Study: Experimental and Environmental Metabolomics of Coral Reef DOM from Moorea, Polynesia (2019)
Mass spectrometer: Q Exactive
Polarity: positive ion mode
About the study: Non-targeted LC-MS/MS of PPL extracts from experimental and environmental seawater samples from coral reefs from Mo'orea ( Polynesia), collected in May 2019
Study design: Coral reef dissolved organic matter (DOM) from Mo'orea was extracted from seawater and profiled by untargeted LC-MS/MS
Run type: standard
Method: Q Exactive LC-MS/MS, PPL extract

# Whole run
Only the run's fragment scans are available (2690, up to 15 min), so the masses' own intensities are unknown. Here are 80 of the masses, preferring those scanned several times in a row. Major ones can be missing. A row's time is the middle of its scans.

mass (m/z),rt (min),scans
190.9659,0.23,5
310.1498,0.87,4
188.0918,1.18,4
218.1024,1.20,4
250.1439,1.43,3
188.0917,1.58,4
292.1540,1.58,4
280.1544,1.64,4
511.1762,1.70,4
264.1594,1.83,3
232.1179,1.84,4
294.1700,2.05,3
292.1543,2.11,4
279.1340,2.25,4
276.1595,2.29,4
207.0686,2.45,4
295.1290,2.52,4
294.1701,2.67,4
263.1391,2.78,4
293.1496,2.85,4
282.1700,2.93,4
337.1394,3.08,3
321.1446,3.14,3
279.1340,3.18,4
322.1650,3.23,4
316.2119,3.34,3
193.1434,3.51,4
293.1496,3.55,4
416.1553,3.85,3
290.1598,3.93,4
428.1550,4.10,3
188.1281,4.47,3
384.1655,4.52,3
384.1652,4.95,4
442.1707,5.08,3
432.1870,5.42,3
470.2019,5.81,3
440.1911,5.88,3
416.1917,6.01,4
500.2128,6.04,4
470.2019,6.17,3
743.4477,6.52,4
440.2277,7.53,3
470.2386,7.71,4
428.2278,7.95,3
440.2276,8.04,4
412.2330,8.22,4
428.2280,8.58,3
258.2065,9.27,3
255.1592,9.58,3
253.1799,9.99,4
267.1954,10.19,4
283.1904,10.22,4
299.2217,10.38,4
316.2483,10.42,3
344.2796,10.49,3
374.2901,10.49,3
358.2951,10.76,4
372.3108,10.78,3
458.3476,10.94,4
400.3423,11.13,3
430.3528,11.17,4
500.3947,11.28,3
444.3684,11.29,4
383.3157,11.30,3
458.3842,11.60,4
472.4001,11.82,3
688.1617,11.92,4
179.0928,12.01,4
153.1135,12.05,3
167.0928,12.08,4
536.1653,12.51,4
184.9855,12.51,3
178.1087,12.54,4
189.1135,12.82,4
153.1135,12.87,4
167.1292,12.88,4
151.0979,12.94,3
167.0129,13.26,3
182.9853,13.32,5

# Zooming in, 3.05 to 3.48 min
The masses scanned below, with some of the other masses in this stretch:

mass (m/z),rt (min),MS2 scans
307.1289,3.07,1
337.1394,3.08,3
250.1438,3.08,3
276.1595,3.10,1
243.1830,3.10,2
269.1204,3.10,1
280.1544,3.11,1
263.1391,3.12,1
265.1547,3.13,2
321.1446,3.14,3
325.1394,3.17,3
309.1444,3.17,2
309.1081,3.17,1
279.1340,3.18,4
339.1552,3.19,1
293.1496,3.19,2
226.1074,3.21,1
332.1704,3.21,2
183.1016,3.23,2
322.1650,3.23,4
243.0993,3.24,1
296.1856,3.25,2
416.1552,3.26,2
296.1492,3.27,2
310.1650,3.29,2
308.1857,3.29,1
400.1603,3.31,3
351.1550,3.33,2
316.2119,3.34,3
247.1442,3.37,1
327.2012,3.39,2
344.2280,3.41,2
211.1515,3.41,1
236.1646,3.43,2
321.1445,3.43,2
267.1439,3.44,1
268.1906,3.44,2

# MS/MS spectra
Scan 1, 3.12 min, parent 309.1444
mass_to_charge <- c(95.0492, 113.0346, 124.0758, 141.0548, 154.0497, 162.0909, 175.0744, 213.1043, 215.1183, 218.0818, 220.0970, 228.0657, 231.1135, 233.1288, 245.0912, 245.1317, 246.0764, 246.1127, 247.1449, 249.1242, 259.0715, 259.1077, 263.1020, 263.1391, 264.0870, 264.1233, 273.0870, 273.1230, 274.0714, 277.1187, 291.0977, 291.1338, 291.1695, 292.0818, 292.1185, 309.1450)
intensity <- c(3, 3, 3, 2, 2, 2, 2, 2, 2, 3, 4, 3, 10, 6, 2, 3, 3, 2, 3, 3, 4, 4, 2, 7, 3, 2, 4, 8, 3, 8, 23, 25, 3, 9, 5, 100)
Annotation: Ion formula probably C15H21N2O5+. Estimated probability 0.89.
Assigned peaks: 309.1450 C15H21N2O5+ (precursor); 292.1185 C15H18NO5+; 291.1338 C15H19N2O4+; 277.1187 C14H17N2O4+; 273.1230 C15H17N2O3+; 264.1233 C14H18NO4+; 264.0870 C13H14NO5+; 263.1391 C14H19N2O3+; 263.1020 C13H15N2O4+; 259.1077 C14H15N2O3+; 249.1242 C13H17N2O3+; 247.1449 C14H19N2O2+; 246.1127 C14H16NO3+; 246.0764 C13H12NO4+; 245.0912 C13H13N2O3+; 233.1288 C13H17N2O2+; 231.1135 C13H15N2O2+; 228.0657 C13H10NO3+; 220.0970 C12H14NO3+; 218.0818 C12H12NO3+; 215.1183 C13H15N2O+; 162.0909 C10H12NO+; 154.0497 C7H8NO3+; 141.0548 C7H9O3+; 124.0758 C7H10NO+; 113.0346 C4H5N2O2+; 95.0492 C6H7O+

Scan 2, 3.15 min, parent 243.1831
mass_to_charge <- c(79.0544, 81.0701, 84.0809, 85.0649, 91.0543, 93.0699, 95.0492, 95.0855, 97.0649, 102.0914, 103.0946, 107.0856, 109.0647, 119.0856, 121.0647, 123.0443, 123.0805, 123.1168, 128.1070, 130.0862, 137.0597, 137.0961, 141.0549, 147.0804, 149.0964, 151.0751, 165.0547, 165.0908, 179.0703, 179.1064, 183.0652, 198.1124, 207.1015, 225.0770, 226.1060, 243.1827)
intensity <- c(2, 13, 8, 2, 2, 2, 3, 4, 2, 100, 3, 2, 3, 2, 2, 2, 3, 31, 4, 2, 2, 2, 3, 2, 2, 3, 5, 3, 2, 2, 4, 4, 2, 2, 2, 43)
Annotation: By mass alone: 123.1168 C9H15+, 102.0914 C5H12NO+, 84.0809 C5H10N+, 81.0701 C6H9+.

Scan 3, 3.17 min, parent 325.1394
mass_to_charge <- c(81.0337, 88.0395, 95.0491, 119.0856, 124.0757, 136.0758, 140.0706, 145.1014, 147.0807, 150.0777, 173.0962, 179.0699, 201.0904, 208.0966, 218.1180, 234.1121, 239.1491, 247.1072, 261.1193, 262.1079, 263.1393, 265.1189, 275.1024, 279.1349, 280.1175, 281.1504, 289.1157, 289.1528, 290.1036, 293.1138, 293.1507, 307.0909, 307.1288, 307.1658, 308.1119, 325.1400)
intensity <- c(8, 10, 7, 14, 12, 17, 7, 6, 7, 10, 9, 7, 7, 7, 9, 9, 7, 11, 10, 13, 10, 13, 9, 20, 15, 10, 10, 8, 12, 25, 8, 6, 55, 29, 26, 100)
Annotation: Likely formula C15H20N2O6 ([M+H]+, ion C15H21N2O6+). Estimated probability 0.83.
Assigned peaks: 325.1400 C15H21N2O6+ (precursor); 307.1288 C15H19N2O5+; 293.1138 C14H17N2O5+; 281.1504 C14H21N2O4+; 280.1175 C14H18NO5+; 279.1349 C14H19N2O4+; 275.1024 C14H15N2O4+; 265.1189 C13H17N2O4+; 263.1393 C14H19N2O3+; 262.1079 C14H16NO4+; 247.1072 C13H15N2O3+; 234.1121 C13H16NO3+; 218.1180 C13H16NO2+; 208.0966 C11H14NO3+; 201.0904 C13H13O2+; 179.0699 C10H11O3+; 173.0962 C12H13O+; 147.0807 C10H11O+; 145.1014 C11H13+; 140.0706 C7H10NO2+; 136.0758 C8H10NO+; 124.0757 C7H10NO+; 119.0856 C9H11+; 95.0491 C6H7O+; 88.0395 C3H6NO2+; 81.0337 C5H5O+

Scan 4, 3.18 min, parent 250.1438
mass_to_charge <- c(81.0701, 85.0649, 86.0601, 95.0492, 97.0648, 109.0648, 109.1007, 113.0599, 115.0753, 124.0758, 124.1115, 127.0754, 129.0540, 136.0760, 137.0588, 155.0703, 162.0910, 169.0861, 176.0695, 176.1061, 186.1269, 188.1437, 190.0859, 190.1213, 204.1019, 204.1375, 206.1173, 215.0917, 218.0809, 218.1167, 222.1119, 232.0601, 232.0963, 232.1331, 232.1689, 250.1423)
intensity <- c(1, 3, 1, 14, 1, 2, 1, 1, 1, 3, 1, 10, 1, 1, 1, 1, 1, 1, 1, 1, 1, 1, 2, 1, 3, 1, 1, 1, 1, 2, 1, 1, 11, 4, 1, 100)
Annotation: Neutral losses: H2O to 232.1331, C2H4 to 222.1119, CH4O to 218.1167, C2H6O to 204.1019. By mass alone: 162.0910 C10H12NO+, 155.0703 C8H11O3+, 136.0760 C8H10NO+, 127.0754 C7H11O2+, 124.0758 C7H10NO+, 113.0599 C6H9O2+, 109.0648 C7H9O+, 97.0648 C6H9O+, 95.0492 C6H7O+, 86.0601 C4H8NO+, 85.0649 C5H9O+, 81.0701 C6H9+.

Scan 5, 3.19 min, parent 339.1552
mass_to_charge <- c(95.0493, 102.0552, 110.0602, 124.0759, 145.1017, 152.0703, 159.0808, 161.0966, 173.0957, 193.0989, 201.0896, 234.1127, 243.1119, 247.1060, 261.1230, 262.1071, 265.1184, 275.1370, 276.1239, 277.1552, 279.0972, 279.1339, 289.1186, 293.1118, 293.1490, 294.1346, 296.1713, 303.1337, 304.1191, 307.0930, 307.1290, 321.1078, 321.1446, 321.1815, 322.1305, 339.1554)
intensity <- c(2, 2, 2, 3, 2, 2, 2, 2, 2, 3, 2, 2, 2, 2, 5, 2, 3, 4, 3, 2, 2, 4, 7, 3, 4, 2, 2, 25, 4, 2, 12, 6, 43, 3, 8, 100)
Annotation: Composition C16H23N2O6+; not identified further. Estimated probability 0.98.
Assigned peaks: 339.1554 C16H23N2O6+ (precursor); 321.1446 C16H21N2O5+; 307.1290 C15H19N2O5+; 304.1191 C16H18NO5+; 303.1337 C16H19N2O4+; 294.1346 C15H20NO5+; 293.1490 C15H21N2O4+; 289.1186 C15H17N2O4+; 279.1339 C14H19N2O4+; 279.0972 C13H15N2O5+; 277.1552 C15H21N2O3+; 276.1239 C15H18NO4+; 265.1184 C13H17N2O4+; 262.1071 C14H16NO4+; 261.1230 C14H17N2O3+; 243.1119 C14H15N2O2+; 234.1127 C13H16NO3+; 173.0957 C12H13O+; 161.0966 C11H13O+; 159.0808 C11H11O+; 152.0703 C8H10NO2+; 145.1017 C11H13+; 124.0759 C7H10NO+; 110.0602 C6H8NO+; 102.0552 C4H8NO2+; 95.0493 C6H7O+

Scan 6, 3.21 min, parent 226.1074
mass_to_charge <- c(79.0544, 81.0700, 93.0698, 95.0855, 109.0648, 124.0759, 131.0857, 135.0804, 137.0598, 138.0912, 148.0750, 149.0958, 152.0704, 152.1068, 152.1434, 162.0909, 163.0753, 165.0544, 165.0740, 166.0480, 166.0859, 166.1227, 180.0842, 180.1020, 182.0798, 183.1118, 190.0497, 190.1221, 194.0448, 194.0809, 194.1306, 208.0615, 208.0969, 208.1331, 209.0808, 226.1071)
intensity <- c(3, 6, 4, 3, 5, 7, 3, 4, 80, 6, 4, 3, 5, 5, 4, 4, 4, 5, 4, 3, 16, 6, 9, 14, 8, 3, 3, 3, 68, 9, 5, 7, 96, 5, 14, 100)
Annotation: Likely formula C11H15NO4 ([M+H]+, ion C11H16NO4+). Estimated probability 0.87.
Assigned peaks: 226.1071 C11H16NO4+ (precursor); 209.0808 C11H13O4+; 208.0969 C11H14NO3+; 194.0809 C10H12NO3+; 180.1020 C10H14NO2+; 166.0859 C9H12NO2+; 165.0544 C9H9O3+; 163.0753 C10H11O2+; 152.1068 C9H14NO+; 152.0704 C8H10NO2+; 138.0912 C8H12NO+; 137.0598 C8H9O2+; 124.0759 C7H10NO+; 109.0648 C7H9O+; 81.0700 C6H9+

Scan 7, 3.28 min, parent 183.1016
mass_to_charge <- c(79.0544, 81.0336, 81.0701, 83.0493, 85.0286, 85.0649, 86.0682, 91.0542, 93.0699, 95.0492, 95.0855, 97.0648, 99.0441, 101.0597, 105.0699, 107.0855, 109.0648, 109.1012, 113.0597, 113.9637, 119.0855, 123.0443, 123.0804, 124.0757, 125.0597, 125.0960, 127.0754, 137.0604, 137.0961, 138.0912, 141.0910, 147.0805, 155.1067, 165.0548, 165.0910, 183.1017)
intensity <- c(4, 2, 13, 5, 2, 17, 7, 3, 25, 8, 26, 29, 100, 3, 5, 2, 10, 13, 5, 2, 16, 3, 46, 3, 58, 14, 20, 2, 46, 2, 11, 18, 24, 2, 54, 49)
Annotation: Composition C10H15O3+; not identified further. Estimated probability 1.00.
Assigned peaks: 183.1017 C10H15O3+ (precursor); 165.0910 C10H13O2+; 155.1067 C9H15O2+; 147.0805 C10H11O+; 141.0910 C8H13O2+; 137.0961 C9H13O+; 127.0754 C7H11O2+; 125.0960 C8H13O+; 125.0597 C7H9O2+; 123.0804 C8H11O+; 119.0855 C9H11+; 113.0597 C6H9O2+; 109.1012 C8H13+; 109.0648 C7H9O+; 105.0699 C8H9+; 99.0441 C5H7O2+; 97.0648 C6H9O+; 95.0855 C7H11+; 95.0492 C6H7O+; 93.0699 C7H9+; 85.0649 C5H9O+; 83.0493 C5H7O+; 81.0701 C6H9+; 79.0544 C6H7+

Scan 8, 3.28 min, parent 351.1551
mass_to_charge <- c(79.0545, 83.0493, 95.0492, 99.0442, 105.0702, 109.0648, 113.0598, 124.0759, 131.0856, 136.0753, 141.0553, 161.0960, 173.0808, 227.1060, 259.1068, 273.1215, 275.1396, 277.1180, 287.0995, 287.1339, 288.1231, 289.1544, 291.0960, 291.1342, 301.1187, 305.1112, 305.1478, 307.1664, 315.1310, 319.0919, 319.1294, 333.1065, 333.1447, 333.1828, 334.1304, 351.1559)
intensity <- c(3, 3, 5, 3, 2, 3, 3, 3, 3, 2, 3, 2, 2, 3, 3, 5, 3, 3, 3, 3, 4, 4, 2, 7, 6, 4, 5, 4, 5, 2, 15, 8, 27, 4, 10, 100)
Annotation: Ion formula probably C17H23N2O6+. Estimated probability 0.85.
Assigned peaks: 351.1559 C17H23N2O6+ (precursor); 333.1447 C17H21N2O5+; 319.1294 C16H19N2O5+; 301.1187 C16H17N2O4+; 291.1342 C15H19N2O4+; 289.1544 C16H21N2O3+; 288.1231 C16H18NO4+; 277.1180 C14H17N2O4+; 275.1396 C15H19N2O3+; 273.1215 C12H19NO6+•; 227.1060 C15H15O2+; 173.0808 C8H13O4+; 161.0960 C11H13O+; 141.0553 C7H9O3+; 136.0753 C8H10NO+; 131.0856 C10H11+; 124.0759 C7H10NO+; 113.0598 C6H9O2+; 109.0648 C7H9O+; 105.0702 C8H9+; 99.0442 C5H7O2+; 95.0492 C6H7O+; 83.0493 C5H7O+; 79.0545 C6H7+

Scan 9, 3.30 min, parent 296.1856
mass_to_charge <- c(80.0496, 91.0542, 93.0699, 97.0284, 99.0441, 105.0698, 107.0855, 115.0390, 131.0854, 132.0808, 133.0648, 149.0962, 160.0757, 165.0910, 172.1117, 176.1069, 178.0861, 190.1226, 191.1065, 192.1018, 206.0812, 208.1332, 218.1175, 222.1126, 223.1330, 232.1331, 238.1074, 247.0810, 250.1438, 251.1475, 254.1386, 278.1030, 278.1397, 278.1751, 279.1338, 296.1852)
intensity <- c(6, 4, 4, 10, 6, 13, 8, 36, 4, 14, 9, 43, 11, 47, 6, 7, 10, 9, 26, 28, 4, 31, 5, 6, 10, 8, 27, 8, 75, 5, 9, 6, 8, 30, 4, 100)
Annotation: Composition C16H26NO4+; not identified further. Estimated probability 1.00.
Assigned peaks: 296.1852 C16H26NO4+ (precursor); 278.1751 C16H24NO3+; 254.1386 C13H20NO4+; 250.1438 C14H20NO3+; 238.1074 C12H16NO4+; 232.1331 C14H18NO2+; 223.1330 C13H19O3+; 222.1126 C12H16NO3+; 218.1175 C13H16NO2+; 208.1332 C12H18NO2+; 192.1018 C11H14NO2+; 191.1065 C12H15O2+; 190.1226 C12H16NO+; 178.0861 C10H12NO2+; 176.1069 C11H14NO+; 165.0910 C10H13O2+; 160.0757 C10H10NO+; 149.0962 C10H13O+; 133.0648 C9H9O+; 132.0808 C9H10N+; 131.0854 C10H11+; 115.0390 C5H7O3+; 107.0855 C8H11+; 105.0698 C8H9+; 99.0441 C5H7O2+; 97.0284 C5H5O2+; 93.0699 C7H9+; 91.0542 C7H7+; 80.0496 C5H6N+

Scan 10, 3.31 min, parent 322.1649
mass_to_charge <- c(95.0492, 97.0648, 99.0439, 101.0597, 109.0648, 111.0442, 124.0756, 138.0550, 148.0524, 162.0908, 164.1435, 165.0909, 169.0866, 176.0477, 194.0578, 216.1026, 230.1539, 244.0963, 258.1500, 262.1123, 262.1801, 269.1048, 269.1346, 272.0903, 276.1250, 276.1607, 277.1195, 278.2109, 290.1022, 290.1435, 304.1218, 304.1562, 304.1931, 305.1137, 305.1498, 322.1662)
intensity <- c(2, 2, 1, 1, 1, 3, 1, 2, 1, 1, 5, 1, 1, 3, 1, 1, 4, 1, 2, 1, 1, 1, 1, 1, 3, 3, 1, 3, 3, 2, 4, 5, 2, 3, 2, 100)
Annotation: Ion formula probably C17H24NO5+.

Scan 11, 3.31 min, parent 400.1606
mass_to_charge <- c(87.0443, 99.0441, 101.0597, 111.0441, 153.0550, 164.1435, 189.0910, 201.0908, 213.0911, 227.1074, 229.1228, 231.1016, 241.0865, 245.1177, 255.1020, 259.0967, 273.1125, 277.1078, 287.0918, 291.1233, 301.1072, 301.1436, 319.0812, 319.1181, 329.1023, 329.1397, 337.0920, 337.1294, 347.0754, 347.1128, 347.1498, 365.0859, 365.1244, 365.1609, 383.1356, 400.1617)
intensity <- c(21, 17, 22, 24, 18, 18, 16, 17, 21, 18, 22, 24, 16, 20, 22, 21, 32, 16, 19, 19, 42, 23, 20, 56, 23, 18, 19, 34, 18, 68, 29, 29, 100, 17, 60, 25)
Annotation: Likely formula C18H22O9 ([M+NH4]+, ion C18H26NO9+). Estimated probability 0.96.
Assigned peaks: 400.1617 C18H26NO9+ (precursor); 347.1128 C18H19O7+; 337.0920 C16H17O8+; 329.1023 C18H17O6+; 319.1181 C17H19O6+; 319.0812 C16H15O7+; 301.1072 C17H17O5+; 291.1233 C16H19O5+; 287.0918 C16H15O5+; 277.1078 C15H17O5+; 273.1125 C16H17O4+; 259.0967 C15H15O4+; 255.1020 C16H15O3+; 245.1177 C15H17O3+; 241.0865 C15H13O3+; 231.1016 C14H15O3+; 229.1228 C15H17O2+; 227.1074 C15H15O2+; 213.0911 C14H13O2+; 201.0908 C13H13O2+; 189.0910 C12H13O2+; 164.1435 C11H18N+; 153.0550 C8H9O3+; 111.0441 C6H7O2+; 101.0597 C5H9O2+; 99.0441 C5H7O2+; 87.0443 C4H7O2+

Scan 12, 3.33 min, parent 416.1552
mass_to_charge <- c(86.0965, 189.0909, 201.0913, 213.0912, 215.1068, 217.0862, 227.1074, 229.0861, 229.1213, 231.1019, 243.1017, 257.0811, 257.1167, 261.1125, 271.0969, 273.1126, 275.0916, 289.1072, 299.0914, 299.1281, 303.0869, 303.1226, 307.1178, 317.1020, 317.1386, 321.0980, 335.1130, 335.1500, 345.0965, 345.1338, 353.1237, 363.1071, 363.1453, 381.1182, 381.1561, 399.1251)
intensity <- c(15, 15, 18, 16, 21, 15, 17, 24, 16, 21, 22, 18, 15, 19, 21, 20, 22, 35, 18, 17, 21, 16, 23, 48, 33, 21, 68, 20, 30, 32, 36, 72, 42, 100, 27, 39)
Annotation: Likely formula C18H22O10 ([M+NH4]+, ion C18H26NO10+). Estimated probability 0.98.
Assigned peaks: 381.1182 C18H21O9+; 363.1071 C18H19O8+; 353.1237 C17H21O8+; 345.0965 C18H17O7+; 335.1130 C17H19O7+; 321.0980 C16H17O7+; 317.1020 C17H17O6+; 307.1178 C16H19O6+; 303.1226 C17H19O5+; 303.0869 C16H15O6+; 299.0914 C17H15O5+; 289.1072 C16H17O5+; 275.0916 C15H15O5+; 273.1126 C16H17O4+; 271.0969 C16H15O4+; 261.1125 C15H17O4+; 257.1167 C16H17O3+; 257.0811 C15H13O4+; 243.1017 C15H15O3+; 231.1019 C14H15O3+; 227.1074 C15H15O2+; 217.0862 C13H13O3+; 215.1068 C14H15O2+; 213.0912 C14H13O2+; 201.0913 C13H13O2+; 189.0909 C12H13O2+

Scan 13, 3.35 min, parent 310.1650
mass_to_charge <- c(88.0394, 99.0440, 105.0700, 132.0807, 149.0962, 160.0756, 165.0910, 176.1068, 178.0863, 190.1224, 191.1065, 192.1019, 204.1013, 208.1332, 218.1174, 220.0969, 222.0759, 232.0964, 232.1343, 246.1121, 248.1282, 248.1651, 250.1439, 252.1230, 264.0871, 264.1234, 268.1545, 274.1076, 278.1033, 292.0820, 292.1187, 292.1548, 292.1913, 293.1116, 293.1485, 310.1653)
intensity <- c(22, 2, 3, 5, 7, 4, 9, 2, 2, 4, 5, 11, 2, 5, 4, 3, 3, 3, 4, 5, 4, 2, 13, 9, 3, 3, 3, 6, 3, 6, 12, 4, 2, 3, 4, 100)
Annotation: Composition C16H24NO5+; not identified further. Estimated probability 1.00.
Assigned peaks: 310.1653 C16H24NO5+ (precursor); 292.1548 C16H22NO4+; 268.1545 C14H22NO4+; 264.1234 C14H18NO4+; 252.1230 C13H18NO4+; 250.1439 C14H20NO3+; 248.1651 C15H22NO2+; 248.1282 C14H18NO3+; 246.1121 C14H16NO3+; 232.1343 C14H18NO2+; 232.0964 C13H14NO3+; 222.0759 C11H12NO4+; 220.0969 C12H14NO3+; 218.1174 C13H16NO2+; 208.1332 C12H18NO2+; 204.1013 C12H14NO2+; 192.1019 C11H14NO2+; 191.1065 C12H15O2+; 190.1224 C12H16NO+; 178.0863 C10H12NO2+; 176.1068 C11H14NO+; 165.0910 C10H13O2+; 160.0756 C10H10NO+; 149.0962 C10H13O+; 132.0807 C9H10N+; 105.0700 C8H9+; 99.0440 C5H7O2+; 88.0394 C3H6NO2+

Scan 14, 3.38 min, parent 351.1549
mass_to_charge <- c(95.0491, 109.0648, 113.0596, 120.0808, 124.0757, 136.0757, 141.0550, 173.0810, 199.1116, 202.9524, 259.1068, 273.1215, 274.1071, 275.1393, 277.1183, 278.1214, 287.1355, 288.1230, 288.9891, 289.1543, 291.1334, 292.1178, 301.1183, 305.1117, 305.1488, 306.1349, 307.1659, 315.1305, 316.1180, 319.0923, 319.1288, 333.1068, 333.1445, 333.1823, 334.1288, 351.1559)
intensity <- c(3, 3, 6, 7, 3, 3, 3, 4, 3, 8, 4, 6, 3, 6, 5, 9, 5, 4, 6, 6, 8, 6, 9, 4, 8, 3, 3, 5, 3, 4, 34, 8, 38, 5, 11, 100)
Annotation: Composition C17H23N2O6+; not identified further. Estimated probability 0.97.
Assigned peaks: 351.1559 C17H23N2O6+ (precursor); 334.1288 C17H20NO6+; 333.1445 C17H21N2O5+; 319.1288 C16H19N2O5+; 316.1180 C17H18NO5+; 307.1659 C16H23N2O4+; 305.1488 C16H21N2O4+; 301.1183 C16H17N2O4+; 292.1178 C15H18NO5+; 291.1334 C15H19N2O4+; 289.1543 C16H21N2O3+; 288.1230 C16H18NO4+; 277.1183 C14H17N2O4+; 275.1393 C15H19N2O3+; 274.1071 C15H16NO4+; 273.1215 C12H19NO6+•; 199.1116 C14H15O+; 173.0810 C8H13O4+; 141.0550 C7H9O3+; 136.0757 C8H10NO+; 124.0757 C7H10NO+; 120.0808 C8H10N+; 113.0596 C6H9O2+; 109.0648 C7H9O+; 95.0491 C6H7O+

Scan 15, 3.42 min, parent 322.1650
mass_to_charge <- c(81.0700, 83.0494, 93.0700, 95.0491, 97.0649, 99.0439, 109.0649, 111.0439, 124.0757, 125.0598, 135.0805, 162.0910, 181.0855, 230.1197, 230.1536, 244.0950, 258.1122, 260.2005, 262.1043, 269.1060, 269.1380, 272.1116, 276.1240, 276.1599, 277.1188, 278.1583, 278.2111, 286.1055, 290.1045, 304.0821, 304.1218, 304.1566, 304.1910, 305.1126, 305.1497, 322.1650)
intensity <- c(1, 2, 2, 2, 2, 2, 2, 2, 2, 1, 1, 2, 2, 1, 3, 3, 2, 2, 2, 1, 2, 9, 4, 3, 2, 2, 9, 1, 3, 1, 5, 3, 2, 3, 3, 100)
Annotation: Ion formula probably C17H24NO5+.

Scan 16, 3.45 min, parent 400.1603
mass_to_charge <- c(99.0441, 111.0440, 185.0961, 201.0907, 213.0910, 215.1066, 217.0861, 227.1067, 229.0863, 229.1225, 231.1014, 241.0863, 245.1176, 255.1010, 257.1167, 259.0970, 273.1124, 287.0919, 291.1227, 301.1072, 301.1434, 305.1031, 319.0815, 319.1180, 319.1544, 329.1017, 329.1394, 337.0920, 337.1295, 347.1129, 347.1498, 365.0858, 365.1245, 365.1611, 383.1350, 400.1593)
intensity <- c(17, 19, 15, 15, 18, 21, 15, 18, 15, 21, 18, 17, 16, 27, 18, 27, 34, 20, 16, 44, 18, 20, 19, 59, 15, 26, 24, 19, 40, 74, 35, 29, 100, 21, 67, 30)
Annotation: Likely formula C18H22O9 ([M+NH4]+, ion C18H26NO9+). Estimated probability 0.95.
Assigned peaks: 400.1593 C18H26NO9+ (precursor); 347.1129 C18H19O7+; 337.0920 C16H17O8+; 329.1017 C18H17O6+; 319.1180 C17H19O6+; 319.0815 C16H15O7+; 301.1072 C17H17O5+; 291.1227 C16H19O5+; 287.0919 C16H15O5+; 273.1124 C16H17O4+; 259.0970 C15H15O4+; 257.1167 C16H17O3+; 255.1010 C16H15O3+; 245.1176 C15H17O3+; 241.0863 C15H13O3+; 231.1014 C14H15O3+; 229.1225 C15H17O2+; 227.1067 C15H15O2+; 217.0861 C13H13O3+; 215.1066 C14H15O2+; 213.0910 C14H13O2+; 201.0907 C13H13O2+; 185.0961 C13H13O+; 111.0440 C6H7O2+; 99.0441 C5H7O2+

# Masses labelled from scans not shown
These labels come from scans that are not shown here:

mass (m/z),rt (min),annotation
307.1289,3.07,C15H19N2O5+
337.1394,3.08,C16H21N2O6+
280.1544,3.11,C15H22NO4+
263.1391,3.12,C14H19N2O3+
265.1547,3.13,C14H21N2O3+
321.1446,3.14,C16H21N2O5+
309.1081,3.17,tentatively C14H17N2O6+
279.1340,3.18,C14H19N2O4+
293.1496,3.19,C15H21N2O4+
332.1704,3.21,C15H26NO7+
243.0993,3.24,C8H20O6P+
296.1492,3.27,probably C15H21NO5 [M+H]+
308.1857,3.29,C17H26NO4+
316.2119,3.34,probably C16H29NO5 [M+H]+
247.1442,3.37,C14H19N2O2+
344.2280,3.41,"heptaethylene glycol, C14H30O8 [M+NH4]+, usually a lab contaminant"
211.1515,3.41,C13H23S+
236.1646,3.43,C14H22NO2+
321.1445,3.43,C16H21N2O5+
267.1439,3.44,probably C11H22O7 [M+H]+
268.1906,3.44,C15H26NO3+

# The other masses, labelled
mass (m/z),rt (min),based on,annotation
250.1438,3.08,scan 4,not assigned
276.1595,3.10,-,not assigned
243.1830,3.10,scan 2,not assigned
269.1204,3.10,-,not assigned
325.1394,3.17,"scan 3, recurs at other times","probably C15H20N2O6 [M+H]+ (perhaps background, or a peak's tail)"
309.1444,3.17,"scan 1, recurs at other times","tentatively C15H21N2O5+ (perhaps background, or a peak's tail)"
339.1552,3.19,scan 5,C16H23N2O6+
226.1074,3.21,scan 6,probably C11H15NO4 [M+H]+
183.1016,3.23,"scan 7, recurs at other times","C10H15O3+ (perhaps background, or a peak's tail)"
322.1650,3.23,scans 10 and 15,tentatively C17H24NO5+
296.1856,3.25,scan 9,C16H26NO4+
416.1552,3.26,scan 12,probably C18H22O10 [M+NH4]+
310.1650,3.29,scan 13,C16H24NO5+
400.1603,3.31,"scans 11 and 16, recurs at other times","probably C18H22O9 [M+NH4]+ (perhaps background, or a peak's tail)"
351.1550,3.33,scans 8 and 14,tentatively C17H23N2O6+
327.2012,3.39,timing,"probably [M+H]+ of the molecule that gives 344.2280 (heptaethylene glycol), usually a lab contaminant"

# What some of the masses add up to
- At 3.41 min, 2 masses probably come from one molecule, heptaethylene glycol (C14H30O8), usually a lab contaminant: 344.2280 [M+NH4]+ and 327.2012 [M+H]+.